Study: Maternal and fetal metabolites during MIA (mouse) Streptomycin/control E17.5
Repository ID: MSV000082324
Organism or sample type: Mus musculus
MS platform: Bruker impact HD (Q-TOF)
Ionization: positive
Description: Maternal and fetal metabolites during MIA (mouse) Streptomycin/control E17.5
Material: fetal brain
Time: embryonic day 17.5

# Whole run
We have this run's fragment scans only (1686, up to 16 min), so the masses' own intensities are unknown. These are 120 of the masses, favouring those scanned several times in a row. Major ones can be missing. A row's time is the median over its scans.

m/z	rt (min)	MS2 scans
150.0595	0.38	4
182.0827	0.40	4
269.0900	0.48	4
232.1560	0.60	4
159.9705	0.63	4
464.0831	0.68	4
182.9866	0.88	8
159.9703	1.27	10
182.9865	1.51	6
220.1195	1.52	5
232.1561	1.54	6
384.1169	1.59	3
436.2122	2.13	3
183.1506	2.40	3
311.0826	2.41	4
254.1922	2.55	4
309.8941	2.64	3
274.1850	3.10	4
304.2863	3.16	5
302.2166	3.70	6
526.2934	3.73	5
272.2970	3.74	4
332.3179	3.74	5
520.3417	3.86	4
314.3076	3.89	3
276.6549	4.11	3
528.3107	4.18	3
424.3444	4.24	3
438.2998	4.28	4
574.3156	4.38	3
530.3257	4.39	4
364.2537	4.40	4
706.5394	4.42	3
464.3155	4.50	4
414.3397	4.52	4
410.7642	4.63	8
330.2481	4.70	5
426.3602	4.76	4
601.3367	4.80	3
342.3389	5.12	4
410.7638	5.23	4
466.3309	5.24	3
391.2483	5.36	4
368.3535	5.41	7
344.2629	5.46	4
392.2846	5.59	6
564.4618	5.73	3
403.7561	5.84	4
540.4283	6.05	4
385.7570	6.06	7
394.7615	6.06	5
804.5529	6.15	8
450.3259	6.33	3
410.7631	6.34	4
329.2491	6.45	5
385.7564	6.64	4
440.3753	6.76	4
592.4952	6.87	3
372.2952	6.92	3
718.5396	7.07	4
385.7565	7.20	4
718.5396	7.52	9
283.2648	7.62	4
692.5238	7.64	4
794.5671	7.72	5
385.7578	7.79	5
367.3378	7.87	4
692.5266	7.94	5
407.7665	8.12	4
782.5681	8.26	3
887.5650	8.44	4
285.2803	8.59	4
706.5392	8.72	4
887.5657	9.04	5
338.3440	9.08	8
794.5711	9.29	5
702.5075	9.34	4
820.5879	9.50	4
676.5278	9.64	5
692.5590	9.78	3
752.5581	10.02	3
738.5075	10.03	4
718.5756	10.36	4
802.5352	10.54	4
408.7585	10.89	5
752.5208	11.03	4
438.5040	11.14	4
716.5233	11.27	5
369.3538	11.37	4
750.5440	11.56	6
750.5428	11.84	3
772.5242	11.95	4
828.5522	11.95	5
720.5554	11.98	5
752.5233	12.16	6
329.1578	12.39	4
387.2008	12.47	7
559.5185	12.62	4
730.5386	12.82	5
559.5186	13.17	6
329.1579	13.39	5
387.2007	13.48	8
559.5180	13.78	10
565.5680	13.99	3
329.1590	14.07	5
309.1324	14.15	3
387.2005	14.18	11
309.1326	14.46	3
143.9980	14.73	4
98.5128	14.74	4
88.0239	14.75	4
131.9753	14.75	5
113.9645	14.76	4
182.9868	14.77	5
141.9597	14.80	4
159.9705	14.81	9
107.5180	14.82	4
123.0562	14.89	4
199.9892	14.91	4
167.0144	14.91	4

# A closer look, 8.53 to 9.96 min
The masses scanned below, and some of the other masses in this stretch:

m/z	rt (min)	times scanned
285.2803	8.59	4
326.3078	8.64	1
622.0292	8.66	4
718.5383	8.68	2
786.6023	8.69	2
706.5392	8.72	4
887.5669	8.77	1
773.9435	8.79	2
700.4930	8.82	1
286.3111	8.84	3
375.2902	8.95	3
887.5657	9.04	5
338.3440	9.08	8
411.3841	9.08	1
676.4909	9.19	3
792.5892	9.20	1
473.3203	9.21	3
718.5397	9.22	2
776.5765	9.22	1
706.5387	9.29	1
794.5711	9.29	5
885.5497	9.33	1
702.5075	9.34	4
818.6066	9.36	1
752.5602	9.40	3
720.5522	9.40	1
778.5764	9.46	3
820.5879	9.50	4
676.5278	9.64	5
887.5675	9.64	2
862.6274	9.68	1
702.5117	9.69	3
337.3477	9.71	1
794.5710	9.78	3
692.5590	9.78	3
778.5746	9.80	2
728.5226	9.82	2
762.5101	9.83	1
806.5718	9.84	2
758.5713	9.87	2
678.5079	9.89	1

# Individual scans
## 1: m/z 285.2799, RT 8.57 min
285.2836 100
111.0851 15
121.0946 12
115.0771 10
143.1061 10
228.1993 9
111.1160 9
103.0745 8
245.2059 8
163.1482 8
Tentative composition C18H37O2+. A better scan would help confirm this.

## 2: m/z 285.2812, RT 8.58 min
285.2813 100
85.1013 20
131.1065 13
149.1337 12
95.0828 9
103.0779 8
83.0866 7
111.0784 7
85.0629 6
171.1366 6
Tentative composition C18H37O2+.

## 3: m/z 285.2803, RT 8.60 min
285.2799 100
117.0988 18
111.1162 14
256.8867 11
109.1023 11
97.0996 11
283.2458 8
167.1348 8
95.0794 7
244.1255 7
Tentative composition C18H37O2+. A better scan would help confirm this.

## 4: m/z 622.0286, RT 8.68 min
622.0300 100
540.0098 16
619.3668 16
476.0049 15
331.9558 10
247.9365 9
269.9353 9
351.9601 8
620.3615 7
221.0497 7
Unassigned.

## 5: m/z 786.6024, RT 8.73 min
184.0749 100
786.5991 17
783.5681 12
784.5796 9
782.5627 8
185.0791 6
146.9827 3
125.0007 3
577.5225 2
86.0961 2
Composition C44H85NO8P+; not identified further. Estimated probability 0.91. Likely class: Glycerophospholipids. A better scan would help confirm this.
Peaks: 184.0749: C5H15NO4P+; 786.5991: C44H85NO8P+ (precursor)

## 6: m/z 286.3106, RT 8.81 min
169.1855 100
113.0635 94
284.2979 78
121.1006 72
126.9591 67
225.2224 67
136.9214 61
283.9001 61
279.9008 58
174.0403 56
Tentative composition C18H40NO+.

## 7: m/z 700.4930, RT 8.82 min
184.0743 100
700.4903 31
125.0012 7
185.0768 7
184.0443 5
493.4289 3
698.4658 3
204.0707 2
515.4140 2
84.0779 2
Lipid: PC 30:3 (C38H70NO8P, [M+H]+). Sum composition; the individual chains are not resolved.
Peaks: 125.0012: C2H6O4P+; 184.0743: C5H15NO4P+; 700.4903: C38H71NO8P+ (precursor)

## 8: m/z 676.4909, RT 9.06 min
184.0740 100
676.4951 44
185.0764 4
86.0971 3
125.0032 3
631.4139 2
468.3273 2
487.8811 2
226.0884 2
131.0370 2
Lipid: PC 28:1 (C36H70NO8P, [M+H]+).
Peaks: 184.0740: C5H15NO4P+; 676.4951: C36H71NO8P+ (precursor)

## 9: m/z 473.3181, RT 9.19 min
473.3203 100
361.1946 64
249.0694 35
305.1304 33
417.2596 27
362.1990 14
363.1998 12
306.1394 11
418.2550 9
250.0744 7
Ion C29H46O3P+, likely [M+H]+ of C29H45O3P; structure open. Estimated probability 0.90. Likely class: Benzene and substituted derivatives.
Chance of each structure for C29H45O3P [M+H]+: CC(C)(C)c1ccc(OP(C)(=O)Oc2ccc(C(C)(C)C)cc2C(C)(C)C)c(C(C)(C)C)c1, p=0.25; bis(2,4-ditert-butylphenyl) methyl phosphite, COP(Oc1ccc(C(C)(C)C)cc1C(C)(C)C)Oc1ccc(C(C)(C)C)cc1C(C)(C)C, p=0.14; Cc1cc(C(C)(C)C)c(OP(O)Oc2ccc(C(C)(C)C)cc2C(C)(C)C)c(C(C)(C)C)c1, p=0.11; not listed, p=0.50
Peaks: 305.1304: C17H22O3P+ (loss of C12H24); 361.1946: C21H30O3P+ (loss of C8H16); 417.2596: C25H38O3P+ (loss of C4H8); 473.3203: C29H46O3P+ (precursor)

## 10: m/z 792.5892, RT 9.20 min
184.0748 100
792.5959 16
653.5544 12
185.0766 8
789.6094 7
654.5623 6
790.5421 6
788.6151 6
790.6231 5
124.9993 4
[M+H]+ of PC O-38:6, C46H82NO7P (rule-based lipid annotation). Only the total of carbons and double bonds is known.
Peaks: 124.9993: C2H6O4P+; 184.0748: C5H15NO4P+; 654.5623: C39H77NO4P+ (loss of C7H6O3); 792.5959: C46H83NO7P+ (precursor)

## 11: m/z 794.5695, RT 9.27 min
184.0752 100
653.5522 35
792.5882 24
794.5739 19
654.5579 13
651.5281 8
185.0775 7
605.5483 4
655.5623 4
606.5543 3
Composition C45H81NO8P+; not identified further. Estimated probability 0.99. Likely class: Glycerophospholipids.
Peaks: 184.0752: C5H15NO4P+; 794.5739: C45H81NO8P+ (precursor)

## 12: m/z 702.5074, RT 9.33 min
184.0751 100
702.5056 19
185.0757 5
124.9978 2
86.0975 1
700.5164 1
[M+H]+ of PC 30:2, C38H72NO8P (rule-based lipid annotation).
Peaks: 184.0751: C5H15NO4P+; 702.5056: C38H73NO8P+ (precursor)

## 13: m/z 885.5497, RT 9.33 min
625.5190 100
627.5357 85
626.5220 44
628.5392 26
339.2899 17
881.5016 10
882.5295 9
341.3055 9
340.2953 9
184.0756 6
Ion C47H82O13P+, likely [M+H]+ of C47H81O13P; structure open. Estimated probability 0.74. Likely class: Glycerophospholipids.
Peaks: 339.2899: C21H39O3+; 341.3055: C21H41O3+

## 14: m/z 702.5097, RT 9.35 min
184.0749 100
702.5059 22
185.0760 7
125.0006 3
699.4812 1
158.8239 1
[M+H]+ of PC 30:2, C38H72NO8P (rule-based lipid annotation). Only the total of carbons and double bonds is known.
Peaks: 184.0749: C5H15NO4P+

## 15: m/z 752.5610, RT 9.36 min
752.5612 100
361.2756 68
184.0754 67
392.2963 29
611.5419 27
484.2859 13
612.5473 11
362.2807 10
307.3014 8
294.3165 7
Composition C43H79NO7P+; not identified further. Estimated probability 1.00. Likely class: Glycerophospholipids.
Peaks: 294.3165: C20H40N+; 307.3014: C21H39O+; 361.2756: C23H37O3+; 484.2859: C25H43NO6P+; 611.5419: C41H71O3+ (loss of C2H8NO4P); 752.5612: C43H79NO7P+ (precursor)

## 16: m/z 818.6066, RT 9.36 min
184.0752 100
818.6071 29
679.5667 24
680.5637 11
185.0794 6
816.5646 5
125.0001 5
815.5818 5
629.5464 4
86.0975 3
[M+H]+ of PC O-40:7, C48H84NO7P (rule-based lipid annotation). Sum composition; the individual chains are not resolved.
Peaks: 125.0001: C2H6O4P+; 184.0752: C5H15NO4P+; 818.6071: C48H85NO7P+ (precursor)

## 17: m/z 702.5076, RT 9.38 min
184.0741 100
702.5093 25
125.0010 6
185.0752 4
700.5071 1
Ion C38H73NO8P+, likely [M+H]+ of C38H72NO8P; structure open. Estimated probability 0.99. Likely class: Glycerophospholipids.
Peaks: 125.0010: C2H6O4P+; 184.0741: C5H15NO4P+; 702.5093: C38H73NO8P+ (precursor)

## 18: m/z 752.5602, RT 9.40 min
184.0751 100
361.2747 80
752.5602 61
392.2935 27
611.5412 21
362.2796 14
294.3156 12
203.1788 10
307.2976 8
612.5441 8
Composition C43H79NO7P+; not identified further. Estimated probability 0.99. Likely class: Glycerophospholipids.
Peaks: 184.0751: C5H15NO4P+; 294.3156: C20H40N+; 361.2747: C23H37O3+; 392.2935: C20H43NO4P+; 611.5412: C41H71O3+ (loss of C2H8NO4P); 752.5602: C43H79NO7P+ (precursor)

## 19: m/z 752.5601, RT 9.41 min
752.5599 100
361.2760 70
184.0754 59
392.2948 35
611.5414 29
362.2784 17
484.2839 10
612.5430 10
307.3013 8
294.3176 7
Composition C43H79NO7P+; not identified further. Estimated probability 1.00. Likely class: Glycerophospholipids.
Peaks: 294.3176: C20H40N+; 307.3013: C21H39O+; 361.2760: C23H37O3+; 484.2839: C25H43NO6P+; 611.5414: C41H71O3+ (loss of C2H8NO4P); 752.5599: C43H79NO7P+ (precursor)

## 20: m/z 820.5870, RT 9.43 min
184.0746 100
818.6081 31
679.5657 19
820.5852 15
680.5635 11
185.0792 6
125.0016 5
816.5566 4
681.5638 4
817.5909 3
Composition C47H83NO8P+; not identified further. Estimated probability 0.98. Likely class: Glycerophospholipids.
Peaks: 125.0016: C2H6O4P+; 184.0746: C5H15NO4P+; 820.5852: C47H83NO8P+ (precursor)

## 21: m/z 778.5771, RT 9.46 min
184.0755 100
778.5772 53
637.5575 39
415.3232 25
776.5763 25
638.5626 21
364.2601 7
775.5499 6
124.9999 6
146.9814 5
Composition C45H81NO7P+; not identified further. Estimated probability 0.96. Likely class: Glycerophospholipids.
Peaks: 124.9999: C2H6O4P+; 415.3232: C27H43O3+; 638.5626: C39H77NO3P+ (loss of C6H4O4); 778.5772: C45H81NO7P+ (precursor)

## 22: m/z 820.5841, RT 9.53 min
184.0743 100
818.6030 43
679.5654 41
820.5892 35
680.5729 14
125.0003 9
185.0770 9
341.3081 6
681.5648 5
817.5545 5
Composition C47H83NO8P+; not identified further. Estimated probability 0.91. Likely class: Glycerophospholipids.
Peaks: 125.0003: C2H6O4P+; 184.0743: C5H15NO4P+; 341.3081: C21H41O3+; 681.5648: C41H78O5P+ (loss of C6H5NO3); 820.5892: C47H83NO8P+ (precursor)

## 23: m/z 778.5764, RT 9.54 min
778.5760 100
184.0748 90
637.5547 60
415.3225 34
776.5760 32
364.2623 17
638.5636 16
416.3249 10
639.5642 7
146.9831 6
Composition C45H81NO7P+; not identified further. Estimated probability 0.96. Likely class: Glycerophospholipids.
Peaks: 184.0748: C5H15NO4P+; 364.2623: C18H39NO4P+; 415.3225: C27H43O3+; 638.5636: C39H77NO3P+ (loss of C6H4O4); 778.5760: C45H81NO7P+ (precursor)

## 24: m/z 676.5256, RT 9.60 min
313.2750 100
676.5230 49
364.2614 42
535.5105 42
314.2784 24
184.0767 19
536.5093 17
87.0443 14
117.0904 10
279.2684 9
Tentative composition C37H75NO7P+. Estimated probability 0.80. Likely class: Glycerophospholipids.
Peaks: 87.0443: C4H7O2+; 117.0904: C6H13O2+; 184.0767: C12H10NO+; 279.2684: C19H35O+; 313.2750: C19H37O3+; 364.2614: C18H39NO4P+; 535.5105: C35H67O3+ (loss of C2H8NO4P); 536.5093: C34H66NO3+ (loss of C3H9O4P)

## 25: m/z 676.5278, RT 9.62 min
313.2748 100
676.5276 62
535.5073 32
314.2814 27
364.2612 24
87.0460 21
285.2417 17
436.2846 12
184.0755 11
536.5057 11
Composition C37H75NO7P+; not identified further. Estimated probability 0.93. Likely class: Glycerophospholipids.
Peaks: 87.0460: C4H7O2+; 313.2748: C19H37O3+; 364.2612: C18H39NO4P+; 436.2846: C21H43NO6P+; 536.5057: C34H66NO3+ (loss of C3H9O4P); 676.5276: C37H75NO7P+ (precursor)

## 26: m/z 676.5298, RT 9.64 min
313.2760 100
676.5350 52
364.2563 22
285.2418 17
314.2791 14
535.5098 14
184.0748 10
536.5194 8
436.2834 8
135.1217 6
Composition C37H75NO7P+; not identified further. Estimated probability 0.96. Likely class: Glycerophospholipids.
Peaks: 184.0748: C5H15NO4P+; 313.2760: C19H37O3+; 436.2834: C21H43NO6P+; 535.5098: C35H67O3+ (loss of C2H8NO4P); 676.5350: C37H75NO7P+ (precursor)

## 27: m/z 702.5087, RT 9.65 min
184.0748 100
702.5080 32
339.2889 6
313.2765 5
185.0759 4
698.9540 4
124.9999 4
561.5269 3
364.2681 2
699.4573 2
Lipid: PC 30:2 (C38H72NO8P, [M+H]+). Only the total of carbons and double bonds is known.
Peaks: 184.0748: C5H15NO4P+; 313.2765: C19H37O3+; 339.2889: C21H39O3+; 702.5080: C38H73NO8P+ (precursor)

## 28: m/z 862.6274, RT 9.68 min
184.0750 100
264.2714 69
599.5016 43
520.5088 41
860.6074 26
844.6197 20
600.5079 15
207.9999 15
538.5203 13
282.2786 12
Losses from the precursor: H2O to 844.6197, C12H20O10 to 538.5203.

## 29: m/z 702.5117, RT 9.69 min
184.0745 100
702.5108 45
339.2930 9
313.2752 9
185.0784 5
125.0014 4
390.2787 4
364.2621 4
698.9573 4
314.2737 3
[M+H]+ of PC 30:2, C38H72NO8P (rule-based lipid annotation). Only the total of carbons and double bonds is known.
Peaks: 125.0014: C2H6O4P+; 184.0745: C5H15NO4P+; 313.2752: C19H37O3+; 339.2930: C21H39O3+; 702.5108: C38H73NO8P+ (precursor)

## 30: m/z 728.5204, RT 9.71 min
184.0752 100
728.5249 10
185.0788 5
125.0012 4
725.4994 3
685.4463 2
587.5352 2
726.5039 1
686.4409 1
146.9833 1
Level 3: PC 32:3 | C40H74NO8P | [M+H]+.
Peaks: 125.0012: C2H6O4P+; 184.0752: C5H15NO4P+; 728.5249: C40H75NO8P+ (precursor)

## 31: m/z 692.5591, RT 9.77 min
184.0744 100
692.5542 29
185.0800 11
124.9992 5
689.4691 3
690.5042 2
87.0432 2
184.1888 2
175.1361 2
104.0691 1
ether phosphatidylcholine; PC O-30:0; C38H78NO7P; [M+H]+. Only the total of carbons and double bonds is known.
Peaks: 124.9992: C2H6O4P+; 184.0744: C5H15NO4P+

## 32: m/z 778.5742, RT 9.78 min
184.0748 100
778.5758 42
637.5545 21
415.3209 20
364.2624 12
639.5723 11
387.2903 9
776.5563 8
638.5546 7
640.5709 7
Tentative composition C45H81NO7P+. Estimated probability 0.82. Likely class: Glycerophospholipids.
Peaks: 184.0748: C5H15NO4P+; 364.2624: C18H39NO4P+; 387.2903: C25H39O3+; 415.3209: C27H43O3+; 640.5709: C42H74NO3+ (loss of C3H7O4P); 778.5758: C45H81NO7P+ (precursor)

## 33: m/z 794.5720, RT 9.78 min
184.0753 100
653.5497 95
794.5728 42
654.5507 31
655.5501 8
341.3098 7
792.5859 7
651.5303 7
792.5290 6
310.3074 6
Composition C45H81NO8P+; not identified further. Estimated probability 0.99. Likely class: Glycerophospholipids.

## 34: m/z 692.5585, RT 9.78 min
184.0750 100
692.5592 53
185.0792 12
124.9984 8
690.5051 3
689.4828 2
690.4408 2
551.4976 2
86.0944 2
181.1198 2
Lipid: PC O-30:0 (C38H78NO7P, [M+H]+).
Peaks: 184.0750: C5H15NO4P+; 692.5592: C38H79NO7P+ (precursor)

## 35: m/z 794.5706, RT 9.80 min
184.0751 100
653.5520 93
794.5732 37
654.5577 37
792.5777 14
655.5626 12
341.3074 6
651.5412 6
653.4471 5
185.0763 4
Composition C45H81NO8P+; not identified further. Estimated probability 1.00. Likely class: Glycerophospholipids.
Peaks: 184.0751: C5H15NO4P+; 341.3074: C21H41O3+; 794.5732: C45H81NO8P+ (precursor)

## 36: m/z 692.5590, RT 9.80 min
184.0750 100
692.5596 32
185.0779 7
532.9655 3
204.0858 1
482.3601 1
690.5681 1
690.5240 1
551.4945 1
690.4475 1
Lipid: PC O-30:0 (C38H78NO7P, [M+H]+).
Peaks: 184.0750: C5H15NO4P+; 692.5596: C38H79NO7P+ (precursor)

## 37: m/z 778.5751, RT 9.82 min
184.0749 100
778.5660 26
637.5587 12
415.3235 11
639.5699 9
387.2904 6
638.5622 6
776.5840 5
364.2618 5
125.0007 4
Composition C45H81NO7P+; not identified further. Estimated probability 0.96. Likely class: Glycerophospholipids.
Peaks: 125.0007: C2H6O4P+; 184.0749: C5H15NO4P+; 364.2618: C18H39NO4P+; 387.2904: C25H39O3+; 415.3235: C27H43O3+

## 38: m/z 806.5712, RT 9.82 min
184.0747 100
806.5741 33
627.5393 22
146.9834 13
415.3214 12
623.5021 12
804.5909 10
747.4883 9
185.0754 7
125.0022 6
Ion C46H81NO8P+, likely [M+H]+ of C46H80NO8P; structure open. Estimated probability 0.83. Likely class: Glycerophospholipids.
Peaks: 125.0022: C2H6O4P+; 184.0747: C5H15NO4P+; 415.3214: C27H43O3+; 627.5393: C41H71O4+ (loss of C5H10NO4P); 806.5741: C46H81NO8P+ (precursor)

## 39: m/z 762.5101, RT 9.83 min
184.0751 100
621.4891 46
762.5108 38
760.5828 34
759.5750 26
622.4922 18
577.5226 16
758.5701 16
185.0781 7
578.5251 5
Composition C43H73NO8P+; not identified further. Estimated probability 0.98. Likely class: Glycerophospholipids.
Peaks: 184.0751: C5H15NO4P+; 577.5226: C37H69O4+ (loss of C6H4NO4P); 762.5108: C43H73NO8P+ (precursor)

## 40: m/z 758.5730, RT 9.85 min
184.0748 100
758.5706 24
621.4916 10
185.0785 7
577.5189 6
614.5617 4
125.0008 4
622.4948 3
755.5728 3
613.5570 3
[M+H]+ of PC 34:2, C42H80NO8P (rule-based lipid annotation). Sum composition; the individual chains are not resolved.
Peaks: 184.0748: C5H15NO4P+; 758.5706: C42H81NO8P+ (precursor)

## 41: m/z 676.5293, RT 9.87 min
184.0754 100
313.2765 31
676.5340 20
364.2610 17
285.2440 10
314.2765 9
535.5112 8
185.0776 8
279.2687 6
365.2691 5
Composition C37H75NO7P+; not identified further. Estimated probability 0.99. Likely class: Glycerophospholipids.
Peaks: 279.2687: C19H35O+; 285.2440: C17H33O3+; 313.2765: C19H37O3+; 364.2610: C18H39NO4P+; 365.2691: C22H37O4+; 535.5112: C35H67O3+ (loss of C2H8NO4P); 676.5340: C37H75NO7P+ (precursor)

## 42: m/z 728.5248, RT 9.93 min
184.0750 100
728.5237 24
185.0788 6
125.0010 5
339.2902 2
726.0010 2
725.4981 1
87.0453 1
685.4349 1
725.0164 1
[M+H]+ of PC 32:3, C40H74NO8P (rule-based lipid annotation). Only the total of carbons and double bonds is known.
Peaks: 125.0010: C2H6O4P+; 184.0750: C5H15NO4P+; 728.5237: C40H75NO8P+ (precursor)

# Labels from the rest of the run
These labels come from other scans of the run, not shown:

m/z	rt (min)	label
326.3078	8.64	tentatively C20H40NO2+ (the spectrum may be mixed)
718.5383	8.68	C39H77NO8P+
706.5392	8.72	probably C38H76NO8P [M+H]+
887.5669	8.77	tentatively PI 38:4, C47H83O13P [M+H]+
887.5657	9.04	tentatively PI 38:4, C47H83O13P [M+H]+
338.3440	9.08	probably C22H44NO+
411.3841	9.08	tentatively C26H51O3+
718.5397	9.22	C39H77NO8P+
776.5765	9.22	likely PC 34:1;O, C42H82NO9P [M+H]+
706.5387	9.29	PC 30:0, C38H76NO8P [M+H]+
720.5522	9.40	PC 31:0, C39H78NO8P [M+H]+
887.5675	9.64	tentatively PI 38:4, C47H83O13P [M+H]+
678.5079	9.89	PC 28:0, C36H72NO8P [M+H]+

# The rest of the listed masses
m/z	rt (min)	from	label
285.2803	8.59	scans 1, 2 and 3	tentatively C18H37O2+
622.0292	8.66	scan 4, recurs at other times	not assigned (perhaps background, or a peak's tail)
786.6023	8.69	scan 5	probably C44H85NO8P+
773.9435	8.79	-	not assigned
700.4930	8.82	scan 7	PC 30:3, C38H70NO8P [M+H]+
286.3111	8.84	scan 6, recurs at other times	tentatively C18H40NO+ (perhaps background, or a peak's tail)
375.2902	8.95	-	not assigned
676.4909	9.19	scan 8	PC 28:1, C36H70NO8P [M+H]+
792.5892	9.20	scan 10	PC O-38:6, C46H82NO7P [M+H]+
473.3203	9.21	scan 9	probably C29H45O3P [M+H]+
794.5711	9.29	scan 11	C45H81NO8P+
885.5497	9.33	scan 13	probably C47H81O13P [M+H]+
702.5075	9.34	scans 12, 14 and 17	PC 30:2, C38H72NO8P [M+H]+
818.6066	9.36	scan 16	PC O-40:7, C48H84NO7P [M+H]+
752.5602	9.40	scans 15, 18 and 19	C43H79NO7P+
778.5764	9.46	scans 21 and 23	C45H81NO7P+
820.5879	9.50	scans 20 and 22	C47H83NO8P+
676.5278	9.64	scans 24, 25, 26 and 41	tentatively C37H75NO7P+
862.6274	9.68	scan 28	not assigned
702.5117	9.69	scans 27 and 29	PC 30:2, C38H72NO8P [M+H]+
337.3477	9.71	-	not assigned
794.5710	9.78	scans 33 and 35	C45H81NO8P+
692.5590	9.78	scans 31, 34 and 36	PC O-30:0, C38H78NO7P [M+H]+
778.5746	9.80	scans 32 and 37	tentatively C45H81NO7P+
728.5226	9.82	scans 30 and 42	PC 32:3, C40H74NO8P [M+H]+
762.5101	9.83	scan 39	C43H73NO8P+
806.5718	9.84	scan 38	probably C46H80NO8P [M+H]+
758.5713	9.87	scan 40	PC 34:2, C42H80NO8P [M+H]+